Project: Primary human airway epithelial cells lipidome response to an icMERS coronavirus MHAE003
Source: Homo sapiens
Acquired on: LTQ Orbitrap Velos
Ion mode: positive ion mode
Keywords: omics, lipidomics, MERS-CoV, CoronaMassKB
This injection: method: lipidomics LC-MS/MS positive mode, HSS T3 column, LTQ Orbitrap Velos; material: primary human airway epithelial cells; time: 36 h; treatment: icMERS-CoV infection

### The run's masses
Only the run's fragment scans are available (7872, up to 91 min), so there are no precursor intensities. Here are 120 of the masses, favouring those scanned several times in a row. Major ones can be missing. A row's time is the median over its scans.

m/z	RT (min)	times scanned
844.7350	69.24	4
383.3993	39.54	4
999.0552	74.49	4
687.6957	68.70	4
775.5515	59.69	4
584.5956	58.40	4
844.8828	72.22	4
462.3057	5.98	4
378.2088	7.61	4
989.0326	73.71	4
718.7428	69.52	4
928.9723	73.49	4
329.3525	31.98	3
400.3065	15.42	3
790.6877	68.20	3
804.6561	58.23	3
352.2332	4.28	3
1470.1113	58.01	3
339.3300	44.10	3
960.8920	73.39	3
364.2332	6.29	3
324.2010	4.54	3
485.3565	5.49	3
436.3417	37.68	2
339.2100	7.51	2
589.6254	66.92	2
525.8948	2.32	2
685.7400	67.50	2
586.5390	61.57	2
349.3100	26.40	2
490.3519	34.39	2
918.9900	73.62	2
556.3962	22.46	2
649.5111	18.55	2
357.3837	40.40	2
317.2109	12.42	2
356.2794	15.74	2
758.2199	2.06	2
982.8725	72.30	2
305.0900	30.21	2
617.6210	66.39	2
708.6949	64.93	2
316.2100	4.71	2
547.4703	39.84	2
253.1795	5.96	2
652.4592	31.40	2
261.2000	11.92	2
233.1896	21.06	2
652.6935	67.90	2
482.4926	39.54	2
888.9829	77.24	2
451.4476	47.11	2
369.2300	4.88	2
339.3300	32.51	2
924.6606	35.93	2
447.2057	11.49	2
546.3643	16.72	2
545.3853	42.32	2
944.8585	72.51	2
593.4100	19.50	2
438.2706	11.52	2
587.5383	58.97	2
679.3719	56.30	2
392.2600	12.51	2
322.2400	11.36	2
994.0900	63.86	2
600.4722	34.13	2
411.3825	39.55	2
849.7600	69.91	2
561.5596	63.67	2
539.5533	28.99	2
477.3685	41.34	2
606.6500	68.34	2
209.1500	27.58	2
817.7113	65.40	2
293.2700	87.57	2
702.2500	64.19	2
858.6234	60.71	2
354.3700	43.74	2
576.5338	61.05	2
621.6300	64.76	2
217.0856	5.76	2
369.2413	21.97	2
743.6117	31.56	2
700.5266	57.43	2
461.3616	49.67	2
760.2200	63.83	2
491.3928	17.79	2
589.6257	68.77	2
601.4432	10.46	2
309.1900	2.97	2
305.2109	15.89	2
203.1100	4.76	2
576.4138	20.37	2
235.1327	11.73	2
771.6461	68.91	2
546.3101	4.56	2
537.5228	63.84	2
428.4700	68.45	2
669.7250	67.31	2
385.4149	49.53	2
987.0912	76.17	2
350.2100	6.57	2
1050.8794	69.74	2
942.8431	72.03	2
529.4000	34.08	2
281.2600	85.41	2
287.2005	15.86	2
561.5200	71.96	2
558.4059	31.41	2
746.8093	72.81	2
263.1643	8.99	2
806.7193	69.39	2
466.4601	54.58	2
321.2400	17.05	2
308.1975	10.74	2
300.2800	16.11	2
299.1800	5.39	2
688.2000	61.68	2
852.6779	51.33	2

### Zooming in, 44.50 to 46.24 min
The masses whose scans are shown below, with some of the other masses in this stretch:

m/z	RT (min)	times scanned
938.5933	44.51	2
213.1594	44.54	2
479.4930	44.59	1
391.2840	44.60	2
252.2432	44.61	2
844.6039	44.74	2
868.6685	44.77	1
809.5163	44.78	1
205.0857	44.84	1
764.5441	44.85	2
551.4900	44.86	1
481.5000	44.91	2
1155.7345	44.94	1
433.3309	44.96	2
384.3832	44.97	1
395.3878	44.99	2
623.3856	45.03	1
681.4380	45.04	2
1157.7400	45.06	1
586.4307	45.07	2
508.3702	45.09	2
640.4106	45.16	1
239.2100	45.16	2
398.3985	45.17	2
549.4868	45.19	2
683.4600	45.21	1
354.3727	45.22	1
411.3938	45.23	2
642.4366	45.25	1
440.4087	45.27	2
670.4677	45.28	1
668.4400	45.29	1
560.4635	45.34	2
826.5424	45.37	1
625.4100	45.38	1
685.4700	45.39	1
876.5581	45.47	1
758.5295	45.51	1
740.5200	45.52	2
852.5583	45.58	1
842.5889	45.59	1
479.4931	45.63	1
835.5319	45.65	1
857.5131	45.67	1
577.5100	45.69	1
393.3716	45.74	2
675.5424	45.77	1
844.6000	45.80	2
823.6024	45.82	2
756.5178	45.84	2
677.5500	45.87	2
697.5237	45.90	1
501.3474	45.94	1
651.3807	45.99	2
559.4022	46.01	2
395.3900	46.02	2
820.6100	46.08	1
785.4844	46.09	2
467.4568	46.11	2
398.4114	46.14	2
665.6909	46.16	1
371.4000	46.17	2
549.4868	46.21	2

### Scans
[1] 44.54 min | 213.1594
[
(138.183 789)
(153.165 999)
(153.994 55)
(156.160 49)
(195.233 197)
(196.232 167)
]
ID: Ion formula C11H21N2O2+; adduct and structure open. A better scan would help confirm this. Some main peaks are unassigned, so the spectrum may be mixed.

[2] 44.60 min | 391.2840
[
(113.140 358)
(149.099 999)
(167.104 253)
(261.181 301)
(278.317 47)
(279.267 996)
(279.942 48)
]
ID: Best ion formula, uncertain: C24H39O4+. Some main peaks are unassigned, so the spectrum may be mixed.

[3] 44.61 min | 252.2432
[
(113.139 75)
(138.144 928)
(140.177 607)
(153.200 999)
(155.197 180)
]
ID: Ion formula C15H30N3+; adduct and structure open. A better scan would help confirm this. Some main peaks are unassigned, so the spectrum may be mixed.

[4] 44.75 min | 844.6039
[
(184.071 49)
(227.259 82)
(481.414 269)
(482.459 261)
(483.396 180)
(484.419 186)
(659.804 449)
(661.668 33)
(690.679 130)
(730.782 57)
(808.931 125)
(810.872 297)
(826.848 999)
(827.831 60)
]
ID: Best ion formula, uncertain: C46H87NO10P+. A better scan would help confirm this. Some main peaks are unassigned, so the spectrum may be mixed.

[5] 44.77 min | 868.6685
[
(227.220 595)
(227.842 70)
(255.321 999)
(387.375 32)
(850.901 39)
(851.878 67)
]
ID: Best ion formula, uncertain: C46H94NO13+. A better scan would help confirm this. Some main peaks are unassigned, so the spectrum may be mixed.

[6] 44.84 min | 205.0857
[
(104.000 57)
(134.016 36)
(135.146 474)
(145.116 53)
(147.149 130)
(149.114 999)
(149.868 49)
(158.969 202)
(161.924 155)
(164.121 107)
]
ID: Best ion formula, uncertain: C12H13O3+. A better scan would help confirm this. Some main peaks are unassigned, so the spectrum may be mixed.

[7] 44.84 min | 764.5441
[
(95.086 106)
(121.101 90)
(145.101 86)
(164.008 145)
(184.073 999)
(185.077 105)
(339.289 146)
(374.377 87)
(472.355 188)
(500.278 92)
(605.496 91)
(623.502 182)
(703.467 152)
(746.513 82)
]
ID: Low-mass fragments fit 145.101 C11H13+, 121.101 C9H13+, 95.086 C7H11+. Formula: undetermined. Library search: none.

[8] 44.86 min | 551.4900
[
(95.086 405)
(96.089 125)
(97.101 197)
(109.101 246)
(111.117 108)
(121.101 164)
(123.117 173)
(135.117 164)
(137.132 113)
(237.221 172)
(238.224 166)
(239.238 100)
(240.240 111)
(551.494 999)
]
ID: Low-mass fragments fit 137.132 C10H17+, 135.117 C10H15+, 123.117 C9H15+, 121.101 C9H13+, 111.117 C8H15+, 109.101 C8H13+, 97.101 C7H13+, 95.086 C7H11+. Formula: undetermined. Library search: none.

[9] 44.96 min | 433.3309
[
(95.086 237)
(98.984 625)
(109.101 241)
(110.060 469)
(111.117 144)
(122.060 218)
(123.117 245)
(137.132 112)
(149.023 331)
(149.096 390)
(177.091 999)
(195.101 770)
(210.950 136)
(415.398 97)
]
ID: Best ion formula, uncertain: C27H45O4+. A better scan would help confirm this. Confidence 0.63.
Peak assignments:
  m/z 95.086 C7H11+
  m/z 109.101 C8H13+
  m/z 111.117 C8H15+
  m/z 123.117 C9H15+
  m/z 137.132 C10H17+
  m/z 149.023 C8H5O3+
  m/z 149.096 C10H13O+
  m/z 177.091 C11H13O2+
  m/z 195.101 C11H15O3+

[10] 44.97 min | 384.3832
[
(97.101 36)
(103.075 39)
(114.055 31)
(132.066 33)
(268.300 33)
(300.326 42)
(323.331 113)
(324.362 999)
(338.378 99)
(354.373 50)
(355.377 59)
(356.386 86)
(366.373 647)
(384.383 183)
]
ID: Ion C24H50NO2+, likely [M+H]+ of C24H49NO2; structure open. Confidence 0.87.
Peak assignments:
  m/z 300.326 C19H42NO+ loss of C5H8O
  m/z 323.331 C22H43O+ loss of C2H7NO
  m/z 324.362 C22H46N+ loss of C2H4O2
  m/z 338.378 C23H48N+ loss of CH2O2
  m/z 354.373 C23H48NO+ loss of CH2O
  m/z 356.386 C23H50NO+ loss of CO
  m/z 366.373 C24H48NO+ loss of H2O
  m/z 384.383 precursor

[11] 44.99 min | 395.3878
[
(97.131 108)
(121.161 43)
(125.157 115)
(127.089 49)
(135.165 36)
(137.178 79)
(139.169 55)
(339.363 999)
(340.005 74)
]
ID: Ion C26H51O2+, likely [M+H]+ of C26H50O2; structure open. A better scan would help confirm this. Confidence 0.72.
Peak assignments:
  m/z 339.363 C23H47O+ loss of C3H4O

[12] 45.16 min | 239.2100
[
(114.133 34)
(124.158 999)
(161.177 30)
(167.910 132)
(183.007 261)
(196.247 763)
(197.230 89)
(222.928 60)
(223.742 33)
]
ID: Ion formula C14H27N2O+; adduct and structure open. A better scan would help confirm this. Some main peaks are unassigned, so the spectrum may be mixed.

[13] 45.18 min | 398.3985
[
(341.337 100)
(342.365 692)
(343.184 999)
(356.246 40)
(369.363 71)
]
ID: Best ion formula, uncertain: C25H52NO2+. Some main peaks are unassigned, so the spectrum may be mixed.

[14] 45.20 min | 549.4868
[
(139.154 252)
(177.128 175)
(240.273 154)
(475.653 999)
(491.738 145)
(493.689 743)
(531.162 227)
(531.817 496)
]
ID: Ion formula C35H65O4+; adduct and structure open. A better scan would help confirm this.

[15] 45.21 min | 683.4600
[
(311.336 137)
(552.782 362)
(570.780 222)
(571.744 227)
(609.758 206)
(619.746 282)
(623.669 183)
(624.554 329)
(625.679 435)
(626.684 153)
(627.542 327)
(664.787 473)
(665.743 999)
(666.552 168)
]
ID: Ion formula C40H63N2O7+; adduct and structure open. This ion alone may not settle the call. Some main peaks are unassigned, so the spectrum may be mixed.

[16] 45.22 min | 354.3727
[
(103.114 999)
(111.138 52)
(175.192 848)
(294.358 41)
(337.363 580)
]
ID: Ion formula C23H48NO+; adduct and structure open. A better scan would help confirm this. Some main peaks are unassigned, so the spectrum may be mixed.

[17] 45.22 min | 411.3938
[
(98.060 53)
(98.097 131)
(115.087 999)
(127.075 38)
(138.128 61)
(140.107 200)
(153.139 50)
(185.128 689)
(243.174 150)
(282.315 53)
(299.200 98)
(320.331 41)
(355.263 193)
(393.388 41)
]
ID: Low-mass fragments fit 138.128 C9H16N+, 115.087 C5H11N2O+, 98.097 C6H12N+. Ranked ion formulas (unconfirmed): C25H51N2O2+, score 0.23. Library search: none.

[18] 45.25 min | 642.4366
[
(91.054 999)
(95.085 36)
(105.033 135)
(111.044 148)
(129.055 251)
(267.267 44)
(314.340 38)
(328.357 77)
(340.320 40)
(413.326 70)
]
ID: Ion C38H60NO7+, likely [M+NH4]+ of C38H56O7; structure open. Confidence 0.96.
Ranked candidates for C38H56O7 [M+NH4]+:
  0.07 CCCCCCCCCCCCCCCCCC(=O)OCC(O)C1OC(c2ccccc2)OC2COC(c3ccccc3)OC21
  0.04 CC(C)CCCCCCCCCCCCCCC(=O)OCC(O)C1OC(c2ccccc2)OC2COC(c3ccccc3)OC21
  0.89 other
Peak assignments:
  m/z 91.054 C7H7+
  m/z 105.033 C7H5O+
  m/z 111.044 C6H7O2+
  m/z 129.055 C6H9O3+
  m/z 267.267 C18H35O+
  m/z 328.357 C21H46NO+
  m/z 340.320 C21H42NO2+
  m/z 413.326 C24H45O5+

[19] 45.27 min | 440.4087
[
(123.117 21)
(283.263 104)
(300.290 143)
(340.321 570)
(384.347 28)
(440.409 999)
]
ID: Ion C27H54NO3+, likely [M+H]+ of C27H53NO3; structure open. Confidence 0.94.
Ranked candidates for C27H53NO3 [M+H]+:
  0.20 CCCCCCCCCCCCCCCC(=O)OCCN1C(C)(C)CC(O)CC1(C)C (in silico)
  0.80 other
Peak assignments:
  m/z 283.263 C18H35O2+
  m/z 300.290 C18H38NO2+
  m/z 340.321 C21H42NO2+
  m/z 384.347 C23H46NO3+ loss of C4H8
  m/z 440.409 precursor

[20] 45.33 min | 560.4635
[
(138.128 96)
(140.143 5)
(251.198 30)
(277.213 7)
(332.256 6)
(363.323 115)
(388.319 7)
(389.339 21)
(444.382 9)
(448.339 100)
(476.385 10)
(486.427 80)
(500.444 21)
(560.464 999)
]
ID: Best ion formula, uncertain: C33H63NNaO4+. Confidence 0.58.
Ranked candidates for C33H63NO4 [M+Na]+:
  0.14 CCCCCCCCCCCCCCCCCCCCCC(=O)OC1CC(C)(C)N(OC(C)=O)C(C)(C)C1 (in silico)
  0.86 other
Peak assignments:
  m/z 138.128 C9H16N+
  m/z 140.143 C9H18N+
  m/z 251.198 C14H28NaO2+
  m/z 277.213 C16H30NaO2+
  m/z 332.256 C19H35NNaO2+
  m/z 388.319 C23H43NNaO2+
  m/z 444.382 C27H51NNaO2+
  m/z 448.339 C25H47NNaO4+
  m/z 500.444 C31H59NNaO2+ loss of C2H4O2
  m/z 560.464 precursor

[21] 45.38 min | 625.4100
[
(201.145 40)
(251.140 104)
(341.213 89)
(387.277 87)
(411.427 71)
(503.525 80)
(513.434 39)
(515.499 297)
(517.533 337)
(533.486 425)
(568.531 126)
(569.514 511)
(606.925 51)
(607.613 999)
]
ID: Best ion formula, uncertain: C38H57O7+. This ion alone may not settle the call. Some main peaks are unassigned, so the spectrum may be mixed.

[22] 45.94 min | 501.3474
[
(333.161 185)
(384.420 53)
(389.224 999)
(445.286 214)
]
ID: Ion C31H50O3P+, likely [M+H]+ of C31H49O3P; structure open. Confidence 0.97. Likely class: Benzene and substituted derivatives.
Peak assignments:
  m/z 333.161 C19H26O3P+
  m/z 389.224 C23H34O3P+
  m/z 445.286 C27H42O3P+ loss of C4H8

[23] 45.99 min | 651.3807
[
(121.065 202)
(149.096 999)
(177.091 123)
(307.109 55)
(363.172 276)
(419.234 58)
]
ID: Ranked ion formulas (unconfirmed): C39H56O6P+, score 0.12. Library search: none.

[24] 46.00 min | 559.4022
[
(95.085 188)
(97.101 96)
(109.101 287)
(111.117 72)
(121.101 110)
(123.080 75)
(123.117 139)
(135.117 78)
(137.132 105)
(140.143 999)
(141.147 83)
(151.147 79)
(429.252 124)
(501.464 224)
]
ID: Low-mass fragments fit 140.143 C9H18N+, 137.132 C10H17+, 135.117 C10H15+, 123.117 C9H15+, 121.101 C9H13+, 111.117 C8H15+, 109.101 C8H13+, 97.101 C7H13+, 95.085 C7H11+. Formula: undetermined. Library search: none.

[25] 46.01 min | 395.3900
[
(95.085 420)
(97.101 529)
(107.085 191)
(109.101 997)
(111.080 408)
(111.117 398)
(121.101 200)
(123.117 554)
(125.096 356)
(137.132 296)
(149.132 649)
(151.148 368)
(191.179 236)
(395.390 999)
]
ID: Ion C26H51O2+, likely [M+H]+ of C26H50O2; structure open. Confidence 0.77.
Peak assignments:
  m/z 95.085 C7H11+
  m/z 97.101 C7H13+
  m/z 107.085 C8H11+
  m/z 109.101 C8H13+
  m/z 111.080 C7H11O+
  m/z 111.117 C8H15+
  m/z 121.101 C9H13+
  m/z 123.117 C9H15+
  m/z 125.096 C8H13O+
  m/z 137.132 C10H17+
  m/z 149.132 C11H17+
  m/z 151.148 C11H19+
  m/z 191.179 C14H23+
  m/z 395.390 precursor

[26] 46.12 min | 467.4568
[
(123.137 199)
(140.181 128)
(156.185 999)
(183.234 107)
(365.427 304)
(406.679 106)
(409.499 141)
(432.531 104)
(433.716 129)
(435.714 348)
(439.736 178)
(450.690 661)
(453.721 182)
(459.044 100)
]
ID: Best ion formula, uncertain: C29H59N2O2+. A better scan would help confirm this. Some main peaks are unassigned, so the spectrum may be mixed.

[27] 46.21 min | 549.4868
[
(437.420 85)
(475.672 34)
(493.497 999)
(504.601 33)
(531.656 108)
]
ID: Ion C35H65O4+, likely [M+H-H2O]+ of C35H66O5; structure open. Confidence 0.84. Likely class: Glycerolipids. A better scan would help confirm this.
Peak assignments:
  m/z 493.497 C33H65O2+ loss of C2O2

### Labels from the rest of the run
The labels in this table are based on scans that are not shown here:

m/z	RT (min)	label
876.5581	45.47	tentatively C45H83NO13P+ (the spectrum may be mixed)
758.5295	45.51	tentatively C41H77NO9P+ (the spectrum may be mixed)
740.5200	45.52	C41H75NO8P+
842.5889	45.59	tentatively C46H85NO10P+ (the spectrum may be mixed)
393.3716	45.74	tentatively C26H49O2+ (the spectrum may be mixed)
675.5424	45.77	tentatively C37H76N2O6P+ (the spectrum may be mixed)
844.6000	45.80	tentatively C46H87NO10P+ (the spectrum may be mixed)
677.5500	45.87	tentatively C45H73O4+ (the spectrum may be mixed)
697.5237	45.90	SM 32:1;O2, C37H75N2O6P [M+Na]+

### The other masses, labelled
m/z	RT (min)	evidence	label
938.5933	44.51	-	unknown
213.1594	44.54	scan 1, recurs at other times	probably C11H21N2O2+ (the spectrum may be mixed) (perhaps background, or a peak's tail)
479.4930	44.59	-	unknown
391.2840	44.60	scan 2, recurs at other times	tentatively C24H39O4+ (the spectrum may be mixed) (perhaps background, or a peak's tail)
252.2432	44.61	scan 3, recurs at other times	probably C15H30N3+ (the spectrum may be mixed) (perhaps background, or a peak's tail)
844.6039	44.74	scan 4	tentatively C46H87NO10P+ (the spectrum may be mixed)
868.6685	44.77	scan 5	tentatively C46H94NO13+ (the spectrum may be mixed)
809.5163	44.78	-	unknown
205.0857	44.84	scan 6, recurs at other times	tentatively C12H13O3+ (the spectrum may be mixed) (perhaps background, or a peak's tail)
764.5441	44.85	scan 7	unknown
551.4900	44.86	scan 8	unknown
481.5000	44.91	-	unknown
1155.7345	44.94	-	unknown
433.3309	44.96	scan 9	tentatively C27H45O4+
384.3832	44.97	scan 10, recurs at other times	probably C24H49NO2 [M+H]+ (perhaps background, or a peak's tail)
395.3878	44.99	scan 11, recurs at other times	probably C26H50O2 [M+H]+ (perhaps background, or a peak's tail)
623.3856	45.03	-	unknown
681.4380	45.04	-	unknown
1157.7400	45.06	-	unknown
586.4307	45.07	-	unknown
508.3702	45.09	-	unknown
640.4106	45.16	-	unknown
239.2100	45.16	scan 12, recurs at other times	probably C14H27N2O+ (the spectrum may be mixed) (perhaps background, or a peak's tail)
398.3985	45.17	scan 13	tentatively C25H52NO2+ (the spectrum may be mixed)
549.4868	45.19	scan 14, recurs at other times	probably C35H65O4+ (perhaps background, or a peak's tail)
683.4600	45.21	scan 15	probably C40H63N2O7+ (the spectrum may be mixed)
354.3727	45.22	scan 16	probably C23H48NO+ (the spectrum may be mixed)
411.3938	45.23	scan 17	unknown
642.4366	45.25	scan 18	probably C38H56O7 [M+NH4]+
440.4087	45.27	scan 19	probably C27H53NO3 [M+H]+
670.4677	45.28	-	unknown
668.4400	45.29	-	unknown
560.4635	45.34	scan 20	tentatively C33H63NNaO4+
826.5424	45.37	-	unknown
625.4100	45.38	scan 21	tentatively C38H57O7+ (the spectrum may be mixed)
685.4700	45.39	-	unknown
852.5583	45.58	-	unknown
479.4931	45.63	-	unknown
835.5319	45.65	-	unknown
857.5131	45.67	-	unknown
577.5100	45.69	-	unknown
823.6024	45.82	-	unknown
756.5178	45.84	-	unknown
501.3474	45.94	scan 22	probably C31H49O3P [M+H]+
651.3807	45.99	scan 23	unknown
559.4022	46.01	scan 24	unknown
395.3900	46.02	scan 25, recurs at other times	probably C26H50O2 [M+H]+ (perhaps background, or a peak's tail)
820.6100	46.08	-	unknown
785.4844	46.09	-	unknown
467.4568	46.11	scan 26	tentatively C29H59N2O2+ (the spectrum may be mixed)
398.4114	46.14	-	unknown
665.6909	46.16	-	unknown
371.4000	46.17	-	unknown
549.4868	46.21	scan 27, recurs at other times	probably C35H66O5 [M+H-H2O]+ (perhaps background, or a peak's tail)